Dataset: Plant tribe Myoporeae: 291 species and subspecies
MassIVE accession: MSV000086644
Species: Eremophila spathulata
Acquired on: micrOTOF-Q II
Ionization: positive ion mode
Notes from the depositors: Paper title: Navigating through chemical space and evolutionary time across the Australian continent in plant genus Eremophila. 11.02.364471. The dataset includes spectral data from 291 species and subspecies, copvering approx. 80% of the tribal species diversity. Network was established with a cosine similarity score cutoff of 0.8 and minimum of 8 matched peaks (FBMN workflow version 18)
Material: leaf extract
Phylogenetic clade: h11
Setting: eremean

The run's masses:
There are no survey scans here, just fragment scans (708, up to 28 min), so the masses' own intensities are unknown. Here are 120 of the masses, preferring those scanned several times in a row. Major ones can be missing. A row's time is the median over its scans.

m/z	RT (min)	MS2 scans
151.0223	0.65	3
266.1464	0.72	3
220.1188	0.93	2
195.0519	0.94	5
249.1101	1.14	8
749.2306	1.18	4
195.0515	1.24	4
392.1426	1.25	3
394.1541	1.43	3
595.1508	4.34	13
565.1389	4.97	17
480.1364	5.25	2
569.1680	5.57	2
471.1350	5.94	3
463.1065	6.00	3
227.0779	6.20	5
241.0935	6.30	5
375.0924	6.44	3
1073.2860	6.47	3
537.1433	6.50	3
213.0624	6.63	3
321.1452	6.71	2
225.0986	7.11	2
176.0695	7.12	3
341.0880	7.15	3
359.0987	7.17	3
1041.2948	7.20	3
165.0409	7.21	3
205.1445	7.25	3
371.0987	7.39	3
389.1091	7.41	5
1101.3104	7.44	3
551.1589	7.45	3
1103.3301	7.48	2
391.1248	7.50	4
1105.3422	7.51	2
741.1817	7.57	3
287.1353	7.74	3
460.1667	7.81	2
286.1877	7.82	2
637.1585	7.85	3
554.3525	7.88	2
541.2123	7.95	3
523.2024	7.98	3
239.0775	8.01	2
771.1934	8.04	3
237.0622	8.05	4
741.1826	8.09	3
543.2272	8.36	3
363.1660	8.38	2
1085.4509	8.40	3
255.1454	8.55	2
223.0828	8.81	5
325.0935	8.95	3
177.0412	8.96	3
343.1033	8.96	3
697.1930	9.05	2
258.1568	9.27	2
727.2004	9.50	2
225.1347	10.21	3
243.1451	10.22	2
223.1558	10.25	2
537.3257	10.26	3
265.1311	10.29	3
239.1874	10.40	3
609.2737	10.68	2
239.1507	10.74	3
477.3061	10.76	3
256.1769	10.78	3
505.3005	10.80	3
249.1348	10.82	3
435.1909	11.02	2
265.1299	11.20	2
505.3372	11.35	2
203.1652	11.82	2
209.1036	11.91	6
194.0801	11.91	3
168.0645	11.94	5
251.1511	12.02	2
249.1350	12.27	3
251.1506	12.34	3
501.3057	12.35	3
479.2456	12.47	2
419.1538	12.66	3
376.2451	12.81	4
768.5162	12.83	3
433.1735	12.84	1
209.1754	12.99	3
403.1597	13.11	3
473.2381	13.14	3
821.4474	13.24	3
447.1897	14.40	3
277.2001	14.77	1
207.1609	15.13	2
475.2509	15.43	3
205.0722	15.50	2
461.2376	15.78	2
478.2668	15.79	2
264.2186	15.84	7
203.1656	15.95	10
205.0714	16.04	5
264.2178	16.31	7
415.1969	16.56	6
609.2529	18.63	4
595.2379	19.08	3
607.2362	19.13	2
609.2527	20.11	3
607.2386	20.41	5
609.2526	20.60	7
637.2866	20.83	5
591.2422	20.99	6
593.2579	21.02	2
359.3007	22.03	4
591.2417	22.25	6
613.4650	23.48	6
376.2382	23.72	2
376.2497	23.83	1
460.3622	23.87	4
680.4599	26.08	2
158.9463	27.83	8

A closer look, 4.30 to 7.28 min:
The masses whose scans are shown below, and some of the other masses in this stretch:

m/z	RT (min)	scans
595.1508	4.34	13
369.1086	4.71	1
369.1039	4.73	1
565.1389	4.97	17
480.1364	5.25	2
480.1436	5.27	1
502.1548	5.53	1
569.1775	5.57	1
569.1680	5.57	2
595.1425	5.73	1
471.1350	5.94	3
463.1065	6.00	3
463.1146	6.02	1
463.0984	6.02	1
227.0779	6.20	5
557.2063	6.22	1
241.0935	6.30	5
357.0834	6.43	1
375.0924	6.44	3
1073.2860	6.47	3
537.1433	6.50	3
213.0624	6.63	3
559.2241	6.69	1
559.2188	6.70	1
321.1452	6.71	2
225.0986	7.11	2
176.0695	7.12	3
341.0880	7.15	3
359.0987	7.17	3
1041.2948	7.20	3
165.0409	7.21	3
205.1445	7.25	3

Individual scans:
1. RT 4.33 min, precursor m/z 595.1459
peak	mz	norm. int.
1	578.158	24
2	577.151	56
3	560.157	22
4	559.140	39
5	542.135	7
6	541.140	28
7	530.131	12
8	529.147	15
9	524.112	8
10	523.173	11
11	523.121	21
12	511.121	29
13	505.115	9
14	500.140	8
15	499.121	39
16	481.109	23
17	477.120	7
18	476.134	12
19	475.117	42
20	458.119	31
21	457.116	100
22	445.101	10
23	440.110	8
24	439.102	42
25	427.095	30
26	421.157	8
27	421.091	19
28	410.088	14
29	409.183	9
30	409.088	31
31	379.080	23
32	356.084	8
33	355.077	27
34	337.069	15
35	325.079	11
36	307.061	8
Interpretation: Best ion formula, uncertain: C30H27O13+. The call may need more than this one scan.
Peak assignments: 541.140 = C27H25O12+ (loss of C3H2O) | 523.121 = C27H23O11+ (loss of C3H4O2) | 511.121 = C26H23O11+ (loss of C4H4O2) | 505.115 = C27H21O10+ (loss of C3H6O3) | 499.121 = C25H23O11+ (loss of C5H4O2) | 481.109 = C25H21O10+ (loss of C5H6O3) | 457.116 = C23H21O10+ (loss of C7H6O3) | 439.102 = C23H19O9+ (loss of C7H8O4) | 427.095 = C29H15O4+ | 421.091 = C23H17O8+ (loss of C7H10O5) | 409.088 = C22H17O8+ (loss of C8H10O5) | 379.080 = C21H15O7+ | 355.077 = C19H15O7+ | 337.069 = C19H13O6+ | 325.079 = C11H17O11+ | 307.061 = C18H11O5+
Structure candidates for C30H26O13 [M+H]+, most likely first: Tiliroside, O=C(C=Cc1ccc(O)cc1)OCC1OC(Oc2c(-c3ccc(O)cc3)oc3cc(O)cc(O)c3c2=O)C(O)C(O)C1O, p=0.21 | other, p=0.79

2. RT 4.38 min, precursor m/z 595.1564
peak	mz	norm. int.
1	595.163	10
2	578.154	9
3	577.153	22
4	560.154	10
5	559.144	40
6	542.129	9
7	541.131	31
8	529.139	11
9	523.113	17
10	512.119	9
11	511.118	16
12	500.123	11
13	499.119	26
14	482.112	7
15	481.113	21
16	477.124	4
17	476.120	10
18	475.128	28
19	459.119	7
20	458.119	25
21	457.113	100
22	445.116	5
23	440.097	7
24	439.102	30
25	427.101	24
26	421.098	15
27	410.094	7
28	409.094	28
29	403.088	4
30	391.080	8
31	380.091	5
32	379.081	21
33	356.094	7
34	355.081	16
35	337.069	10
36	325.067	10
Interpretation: Composition C27H31O15+; not identified further.
Peak assignments: 595.163 = C27H31O15+ (precursor) | 577.153 = C27H29O14+ (loss of H2O) | 559.144 = C27H27O13+ (loss of 2 H2O) | 541.131 = C27H25O12+ (loss of 3 H2O) | 529.139 = C26H25O12+ | 523.113 = C23H23O14+ (loss of C4H8O) | 511.118 = C26H23O11+ | 499.119 = C25H23O11+ | 475.128 = C23H23O11+ (loss of C4H8O4) | 427.101 = C22H19O9+ (loss of C5H12O6) | 421.098 = C16H21O13+ (loss of C11H10O2) | 409.094 = C15H21O13+ (loss of C12H10O2) | 403.088 = C16H19O12+ (loss of C11H12O3) | 355.081 = C19H15O7+ | 337.069 = C19H13O6+

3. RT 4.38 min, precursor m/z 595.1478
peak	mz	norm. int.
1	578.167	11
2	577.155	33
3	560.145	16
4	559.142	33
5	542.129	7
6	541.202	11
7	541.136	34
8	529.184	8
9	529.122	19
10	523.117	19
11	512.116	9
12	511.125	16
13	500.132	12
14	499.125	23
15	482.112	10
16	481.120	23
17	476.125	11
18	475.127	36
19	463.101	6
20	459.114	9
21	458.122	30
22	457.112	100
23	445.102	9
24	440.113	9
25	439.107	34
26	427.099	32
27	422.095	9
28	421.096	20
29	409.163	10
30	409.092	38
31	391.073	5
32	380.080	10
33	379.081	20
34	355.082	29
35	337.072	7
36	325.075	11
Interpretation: Best ion formula, uncertain: C30H27O13+. The call may need more than this one scan.
Peak assignments: 541.136 = C27H25O12+ (loss of C3H2O) | 511.125 = C26H23O11+ (loss of C4H4O2) | 499.125 = C25H23O11+ (loss of C5H4O2) | 475.127 = C23H23O11+ (loss of C7H4O2) | 463.101 = C25H19O9+ (loss of C5H8O4) | 457.112 = C23H21O10+ (loss of C7H6O3) | 439.107 = C23H19O9+ (loss of C7H8O4) | 409.092 = C22H17O8+ (loss of C8H10O5) | 379.081 = C21H15O7+ | 355.082 = C19H15O7+ | 337.072 = C19H13O6+ | 325.075 = C11H17O11+
Structure candidates for C30H26O13 [M+H]+, most likely first: Tiliroside, O=C(C=Cc1ccc(O)cc1)OCC1OC(Oc2c(-c3ccc(O)cc3)oc3cc(O)cc(O)c3c2=O)C(O)C(O)C1O, p=0.17 | other, p=0.83

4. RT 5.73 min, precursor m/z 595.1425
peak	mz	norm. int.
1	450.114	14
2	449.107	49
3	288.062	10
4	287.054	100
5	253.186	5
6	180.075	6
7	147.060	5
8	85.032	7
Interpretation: C30H27O13+; most likely C30H26O13 as [M+H]+. No structure assigned. Class: Flavonoids.
Peak assignments: 287.054 = C15H11O6+
Structure candidates for C30H26O13 [M+H]+, most likely first: Tiliroside, O=C(C=Cc1ccc(O)cc1)OCC1OC(Oc2c(-c3ccc(O)cc3)oc3cc(O)cc(O)c3c2=O)C(O)C(O)C1O, p=0.10 | buddlenoid A, O=C(C=Cc1ccc(O)cc1)OCC1OC(Oc2cc(O)c3c(=O)c(O)c(-c4ccc(O)cc4)oc3c2)C(O)C(O)C1O, p=0.05 | O=C(C=Cc1ccc(O)cc1)OCC1OC(Oc2cc3c(O)cc(=O)cc-3oc2-c2ccc(O)c(O)c2)C(O)C(O)C1O, p=0.04 | 7-O-(4-Hydroxycinnamoyl) astragalin, O=C(C=Cc1ccc(O)cc1)Oc1cc(O)c2c(=O)c(OC3OC(CO)C(O)C(O)C3O)c(-c3ccc(O)cc3)oc2c1, p=0.03 | other, p=0.78

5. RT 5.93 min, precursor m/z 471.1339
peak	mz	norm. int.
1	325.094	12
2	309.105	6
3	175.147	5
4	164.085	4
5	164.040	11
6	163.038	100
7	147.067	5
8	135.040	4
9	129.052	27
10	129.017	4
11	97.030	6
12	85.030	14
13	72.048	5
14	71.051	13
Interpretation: Likely metal adduct ion.

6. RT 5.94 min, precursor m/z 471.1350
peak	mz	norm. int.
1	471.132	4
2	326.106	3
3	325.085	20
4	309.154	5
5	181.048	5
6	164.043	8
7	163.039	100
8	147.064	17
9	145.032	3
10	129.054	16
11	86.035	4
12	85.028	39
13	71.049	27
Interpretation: Likely metal adduct ion.

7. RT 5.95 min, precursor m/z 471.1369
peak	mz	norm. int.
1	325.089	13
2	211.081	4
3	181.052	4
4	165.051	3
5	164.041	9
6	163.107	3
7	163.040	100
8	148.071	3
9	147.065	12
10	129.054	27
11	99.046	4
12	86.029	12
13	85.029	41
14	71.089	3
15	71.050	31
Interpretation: Likely metal adduct ion.

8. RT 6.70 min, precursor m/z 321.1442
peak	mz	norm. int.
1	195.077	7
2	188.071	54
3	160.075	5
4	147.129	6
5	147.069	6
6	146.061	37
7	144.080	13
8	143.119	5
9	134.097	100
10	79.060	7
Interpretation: Best ion formula, uncertain: C16H21N2O5+.
Peak assignments: 195.077 = C9H11N2O3+ (loss of C7H10O2) | 188.071 = C11H10NO2+ (loss of C5H11NO3) | 160.075 = C10H10NO+ (loss of C6H11NO4) | 146.061 = C9H8NO+ (loss of C7H13NO4) | 144.080 = C10H10N+ (loss of C6H11NO5) | 143.119 = C7H15N2O+ (loss of C9H6O4) | 134.097 = C9H12N+ (loss of C7H9NO5)

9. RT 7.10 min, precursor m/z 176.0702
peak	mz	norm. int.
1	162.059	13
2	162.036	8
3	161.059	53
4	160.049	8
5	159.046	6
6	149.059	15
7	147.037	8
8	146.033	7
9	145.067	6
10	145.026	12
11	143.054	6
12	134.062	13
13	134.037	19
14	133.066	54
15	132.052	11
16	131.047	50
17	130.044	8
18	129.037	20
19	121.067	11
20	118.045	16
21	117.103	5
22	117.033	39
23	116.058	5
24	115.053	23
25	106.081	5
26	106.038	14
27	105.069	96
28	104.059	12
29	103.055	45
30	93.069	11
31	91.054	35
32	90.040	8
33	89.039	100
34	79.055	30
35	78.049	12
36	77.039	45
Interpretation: Best ion formula, uncertain: C10H10NO2+.
Peak assignments: 159.046 = C10H7O2+ (loss of NH3) | 149.059 = C9H9O2+ (loss of HCN) | 145.026 = C9H5O2+ (loss of CH5N) | 133.066 = C9H9O+ (loss of HNCO) | 117.033 = C8H5O+ (loss of C2H5NO) | 115.053 = C9H7+ (loss of CH3NO2) | 105.069 = C8H9+ (loss of C2HNO2) | 103.055 = C8H7+ (loss of C2H3NO2) | 93.069 = C7H9+ (loss of C3HNO2) | 91.054 = C7H7+ (loss of C3H3NO2) | 89.039 = C7H5+ (loss of C3H5NO2) | 79.055 = C6H7+ (loss of C4H3NO2) | 77.039 = C6H5+ (loss of C4H5NO2)

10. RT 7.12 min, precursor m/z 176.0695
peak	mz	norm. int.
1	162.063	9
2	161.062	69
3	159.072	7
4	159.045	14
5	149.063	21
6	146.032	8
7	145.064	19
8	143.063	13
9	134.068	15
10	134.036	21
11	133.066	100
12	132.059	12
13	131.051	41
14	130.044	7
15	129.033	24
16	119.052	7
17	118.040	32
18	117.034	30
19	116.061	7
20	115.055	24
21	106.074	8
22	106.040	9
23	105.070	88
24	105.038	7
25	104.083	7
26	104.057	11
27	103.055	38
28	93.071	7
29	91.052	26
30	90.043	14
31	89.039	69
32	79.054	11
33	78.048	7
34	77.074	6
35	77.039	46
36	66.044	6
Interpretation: Best ion formula, uncertain: C10H10NO2+.
Peak assignments: 159.045 = C10H7O2+ (loss of NH3) | 133.066 = C9H9O+ (loss of HNCO) | 131.051 = C9H7O+ (loss of CH3NO) | 129.033 = C9H5O+ (loss of CH5NO) | 117.034 = C8H5O+ (loss of C2H5NO) | 115.055 = C9H7+ (loss of CH3NO2) | 105.070 = C8H9+ (loss of C2HNO2) | 103.055 = C8H7+ (loss of C2H3NO2) | 93.071 = C7H9+ (loss of C3HNO2) | 91.052 = C7H7+ (loss of C3H3NO2) | 89.039 = C7H5+ (loss of C3H5NO2) | 79.054 = C6H7+ (loss of C4H3NO2) | 77.039 = C6H5+ (loss of C4H5NO2)

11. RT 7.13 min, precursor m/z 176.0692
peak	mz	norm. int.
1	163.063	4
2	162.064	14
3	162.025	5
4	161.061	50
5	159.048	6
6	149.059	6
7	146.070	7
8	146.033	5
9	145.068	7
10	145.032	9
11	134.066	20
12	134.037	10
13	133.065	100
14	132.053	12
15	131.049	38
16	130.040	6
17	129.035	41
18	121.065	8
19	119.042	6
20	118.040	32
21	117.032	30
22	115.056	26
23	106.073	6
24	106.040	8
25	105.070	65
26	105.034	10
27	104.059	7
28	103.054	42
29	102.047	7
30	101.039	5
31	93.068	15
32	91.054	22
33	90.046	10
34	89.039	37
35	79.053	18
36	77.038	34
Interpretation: Best ion formula, uncertain: C10H10NO2+.
Peak assignments: 149.059 = C9H9O2+ (loss of HCN) | 133.065 = C9H9O+ (loss of HNCO) | 131.049 = C9H7O+ (loss of CH3NO) | 129.035 = C9H5O+ (loss of CH5NO) | 121.065 = C8H9O+ (loss of C2HNO) | 117.032 = C8H5O+ (loss of C2H5NO) | 115.056 = C9H7+ (loss of CH3NO2) | 105.070 = C8H9+ (loss of C2HNO2) | 105.034 = C7H5O+ (loss of C3H5NO) | 103.054 = C8H7+ (loss of C2H3NO2) | 101.039 = C8H5+ (loss of C2H5NO2) | 91.054 = C7H7+ (loss of C3H3NO2) | 89.039 = C7H5+ (loss of C3H5NO2) | 79.053 = C6H7+ (loss of C4H3NO2) | 77.038 = C6H5+ (loss of C4H5NO2)

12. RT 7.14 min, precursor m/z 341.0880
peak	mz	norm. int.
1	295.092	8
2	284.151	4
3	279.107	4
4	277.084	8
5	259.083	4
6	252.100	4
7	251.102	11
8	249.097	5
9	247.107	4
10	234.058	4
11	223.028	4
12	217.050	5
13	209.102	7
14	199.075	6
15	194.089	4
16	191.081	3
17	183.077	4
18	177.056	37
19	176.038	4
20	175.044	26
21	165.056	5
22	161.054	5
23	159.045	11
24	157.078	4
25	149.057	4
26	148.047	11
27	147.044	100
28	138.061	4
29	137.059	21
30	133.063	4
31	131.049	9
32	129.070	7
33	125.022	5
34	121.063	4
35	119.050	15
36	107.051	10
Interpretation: C15H17O9+; most likely C15H16O9 as [M+H]+. No structure assigned.
Peak assignments: 217.050 = C12H9O4+ (loss of C3H8O5) | 199.075 = C13H11O2+ (loss of C2H6O7) | 177.056 = C10H9O3+ (loss of C5H8O6) | 165.056 = C9H9O3+ (loss of C6H8O6) | 159.045 = C10H7O2+ (loss of C5H10O7) | 147.044 = C9H7O2+ (loss of C6H10O7) | 137.059 = C8H9O2+ | 133.063 = C9H9O+ | 131.049 = C9H7O+ | 129.070 = C10H9+ | 125.022 = C6H5O3+ | 119.050 = C8H7O+ | 107.051 = C7H7O+

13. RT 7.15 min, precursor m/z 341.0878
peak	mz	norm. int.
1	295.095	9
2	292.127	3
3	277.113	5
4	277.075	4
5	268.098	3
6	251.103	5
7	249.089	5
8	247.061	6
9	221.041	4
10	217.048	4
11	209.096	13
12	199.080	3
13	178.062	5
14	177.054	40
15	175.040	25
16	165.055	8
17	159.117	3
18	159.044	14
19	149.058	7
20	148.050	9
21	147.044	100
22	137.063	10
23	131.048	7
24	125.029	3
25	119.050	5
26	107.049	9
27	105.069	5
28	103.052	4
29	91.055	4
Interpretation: C15H17O9+; most likely C15H16O9 as [M+H]+. No structure assigned.
Peak assignments: 247.061 = C13H11O5+ (loss of C2H6O4) | 177.054 = C10H9O3+ (loss of C5H8O6) | 175.040 = C10H7O3+ (loss of C5H10O6) | 165.055 = C9H9O3+ (loss of C6H8O6) | 159.044 = C10H7O2+ (loss of C5H10O7) | 149.058 = C9H9O2+ (loss of C6H8O7) | 147.044 = C9H7O2+ (loss of C6H10O7) | 131.048 = C9H7O+ | 119.050 = C8H7O+ | 107.049 = C7H7O+ | 105.069 = C8H9+

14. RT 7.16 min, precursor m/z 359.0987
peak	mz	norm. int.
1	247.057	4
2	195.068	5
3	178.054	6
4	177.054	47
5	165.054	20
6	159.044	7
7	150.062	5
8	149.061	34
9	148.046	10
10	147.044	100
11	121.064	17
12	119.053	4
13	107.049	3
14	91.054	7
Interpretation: Best ion formula, uncertain: C15H19O10+. This ion alone may not settle the call.
Peak assignments: 177.054 = C10H9O3+ (loss of C5H10O7) | 165.054 = C9H9O3+ (loss of C6H10O7) | 159.044 = C10H7O2+ | 149.061 = C9H9O2+ | 147.044 = C9H7O2+ | 121.064 = C8H9O+ | 91.054 = C7H7+

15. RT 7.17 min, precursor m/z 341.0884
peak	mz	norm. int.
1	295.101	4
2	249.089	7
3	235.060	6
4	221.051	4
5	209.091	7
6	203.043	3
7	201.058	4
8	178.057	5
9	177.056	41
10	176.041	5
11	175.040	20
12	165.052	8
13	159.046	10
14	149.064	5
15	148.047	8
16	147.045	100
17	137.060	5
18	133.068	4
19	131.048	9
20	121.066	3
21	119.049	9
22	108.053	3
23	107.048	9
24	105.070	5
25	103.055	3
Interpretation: C15H17O9+; most likely C15H16O9 as [M+H]+. No structure assigned.
Peak assignments: 235.060 = C12H11O5+ (loss of C3H6O4) | 177.056 = C10H9O3+ (loss of C5H8O6) | 175.040 = C10H7O3+ (loss of C5H10O6) | 147.045 = C9H7O2+ (loss of C6H10O7) | 137.060 = C8H9O2+ | 131.048 = C9H7O+ | 119.049 = C8H7O+ | 107.048 = C7H7O+ | 105.070 = C8H9+

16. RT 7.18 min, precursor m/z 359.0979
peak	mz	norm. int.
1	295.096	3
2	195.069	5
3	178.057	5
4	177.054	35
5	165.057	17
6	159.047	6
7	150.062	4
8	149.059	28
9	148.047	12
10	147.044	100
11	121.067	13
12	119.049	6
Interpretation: Best ion formula, uncertain: C15H19O10+. This ion alone may not settle the call.
Peak assignments: 177.054 = C10H9O3+ (loss of C5H10O7) | 149.059 = C9H9O2+ | 147.044 = C9H7O2+ | 121.067 = C8H9O+ | 119.049 = C8H7O+

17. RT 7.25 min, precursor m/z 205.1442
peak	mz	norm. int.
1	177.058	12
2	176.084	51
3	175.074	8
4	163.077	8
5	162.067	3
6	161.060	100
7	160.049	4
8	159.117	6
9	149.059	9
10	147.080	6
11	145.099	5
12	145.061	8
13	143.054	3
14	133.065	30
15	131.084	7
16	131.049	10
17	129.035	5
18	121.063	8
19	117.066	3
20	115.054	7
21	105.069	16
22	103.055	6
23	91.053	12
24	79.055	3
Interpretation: Best ion formula, uncertain: C10H21O4+. The call may need more than this one scan. Some main peaks are unassigned, so the spectrum may be mixed.

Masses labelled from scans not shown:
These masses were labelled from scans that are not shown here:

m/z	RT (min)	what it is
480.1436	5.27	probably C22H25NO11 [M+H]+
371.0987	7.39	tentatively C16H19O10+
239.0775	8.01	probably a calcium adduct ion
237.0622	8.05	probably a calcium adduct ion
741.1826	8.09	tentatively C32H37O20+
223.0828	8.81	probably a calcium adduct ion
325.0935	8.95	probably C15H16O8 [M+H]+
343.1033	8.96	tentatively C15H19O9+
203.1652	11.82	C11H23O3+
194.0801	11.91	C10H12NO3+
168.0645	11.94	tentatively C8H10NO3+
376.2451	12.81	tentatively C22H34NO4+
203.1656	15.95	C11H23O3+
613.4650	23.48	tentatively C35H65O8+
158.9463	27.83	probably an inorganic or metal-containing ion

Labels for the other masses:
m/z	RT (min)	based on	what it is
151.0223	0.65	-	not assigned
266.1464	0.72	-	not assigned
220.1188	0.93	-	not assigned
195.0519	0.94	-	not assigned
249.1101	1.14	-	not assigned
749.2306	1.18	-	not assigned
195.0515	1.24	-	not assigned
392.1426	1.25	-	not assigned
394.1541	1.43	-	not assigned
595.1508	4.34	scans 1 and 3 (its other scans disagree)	tentatively C30H27O13+
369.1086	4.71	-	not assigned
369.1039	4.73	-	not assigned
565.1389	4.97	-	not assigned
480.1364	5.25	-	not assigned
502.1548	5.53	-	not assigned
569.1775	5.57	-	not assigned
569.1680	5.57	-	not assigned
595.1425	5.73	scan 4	probably C30H26O13 [M+H]+
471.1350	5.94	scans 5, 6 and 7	probably a metal adduct ion
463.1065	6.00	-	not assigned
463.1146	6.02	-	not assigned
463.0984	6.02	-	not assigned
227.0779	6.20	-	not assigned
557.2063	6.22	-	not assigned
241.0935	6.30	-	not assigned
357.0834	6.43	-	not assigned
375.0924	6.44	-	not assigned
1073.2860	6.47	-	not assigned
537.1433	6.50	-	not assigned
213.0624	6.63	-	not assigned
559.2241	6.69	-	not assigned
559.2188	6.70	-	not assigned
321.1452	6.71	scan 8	tentatively C16H21N2O5+
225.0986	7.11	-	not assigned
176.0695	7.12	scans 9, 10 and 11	tentatively C10H10NO2+
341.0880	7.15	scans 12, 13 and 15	probably C15H16O9 [M+H]+
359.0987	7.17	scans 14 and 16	tentatively C15H19O10+
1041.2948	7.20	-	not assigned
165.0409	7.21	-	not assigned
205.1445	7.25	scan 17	tentatively C10H21O4+ (the spectrum may be mixed)
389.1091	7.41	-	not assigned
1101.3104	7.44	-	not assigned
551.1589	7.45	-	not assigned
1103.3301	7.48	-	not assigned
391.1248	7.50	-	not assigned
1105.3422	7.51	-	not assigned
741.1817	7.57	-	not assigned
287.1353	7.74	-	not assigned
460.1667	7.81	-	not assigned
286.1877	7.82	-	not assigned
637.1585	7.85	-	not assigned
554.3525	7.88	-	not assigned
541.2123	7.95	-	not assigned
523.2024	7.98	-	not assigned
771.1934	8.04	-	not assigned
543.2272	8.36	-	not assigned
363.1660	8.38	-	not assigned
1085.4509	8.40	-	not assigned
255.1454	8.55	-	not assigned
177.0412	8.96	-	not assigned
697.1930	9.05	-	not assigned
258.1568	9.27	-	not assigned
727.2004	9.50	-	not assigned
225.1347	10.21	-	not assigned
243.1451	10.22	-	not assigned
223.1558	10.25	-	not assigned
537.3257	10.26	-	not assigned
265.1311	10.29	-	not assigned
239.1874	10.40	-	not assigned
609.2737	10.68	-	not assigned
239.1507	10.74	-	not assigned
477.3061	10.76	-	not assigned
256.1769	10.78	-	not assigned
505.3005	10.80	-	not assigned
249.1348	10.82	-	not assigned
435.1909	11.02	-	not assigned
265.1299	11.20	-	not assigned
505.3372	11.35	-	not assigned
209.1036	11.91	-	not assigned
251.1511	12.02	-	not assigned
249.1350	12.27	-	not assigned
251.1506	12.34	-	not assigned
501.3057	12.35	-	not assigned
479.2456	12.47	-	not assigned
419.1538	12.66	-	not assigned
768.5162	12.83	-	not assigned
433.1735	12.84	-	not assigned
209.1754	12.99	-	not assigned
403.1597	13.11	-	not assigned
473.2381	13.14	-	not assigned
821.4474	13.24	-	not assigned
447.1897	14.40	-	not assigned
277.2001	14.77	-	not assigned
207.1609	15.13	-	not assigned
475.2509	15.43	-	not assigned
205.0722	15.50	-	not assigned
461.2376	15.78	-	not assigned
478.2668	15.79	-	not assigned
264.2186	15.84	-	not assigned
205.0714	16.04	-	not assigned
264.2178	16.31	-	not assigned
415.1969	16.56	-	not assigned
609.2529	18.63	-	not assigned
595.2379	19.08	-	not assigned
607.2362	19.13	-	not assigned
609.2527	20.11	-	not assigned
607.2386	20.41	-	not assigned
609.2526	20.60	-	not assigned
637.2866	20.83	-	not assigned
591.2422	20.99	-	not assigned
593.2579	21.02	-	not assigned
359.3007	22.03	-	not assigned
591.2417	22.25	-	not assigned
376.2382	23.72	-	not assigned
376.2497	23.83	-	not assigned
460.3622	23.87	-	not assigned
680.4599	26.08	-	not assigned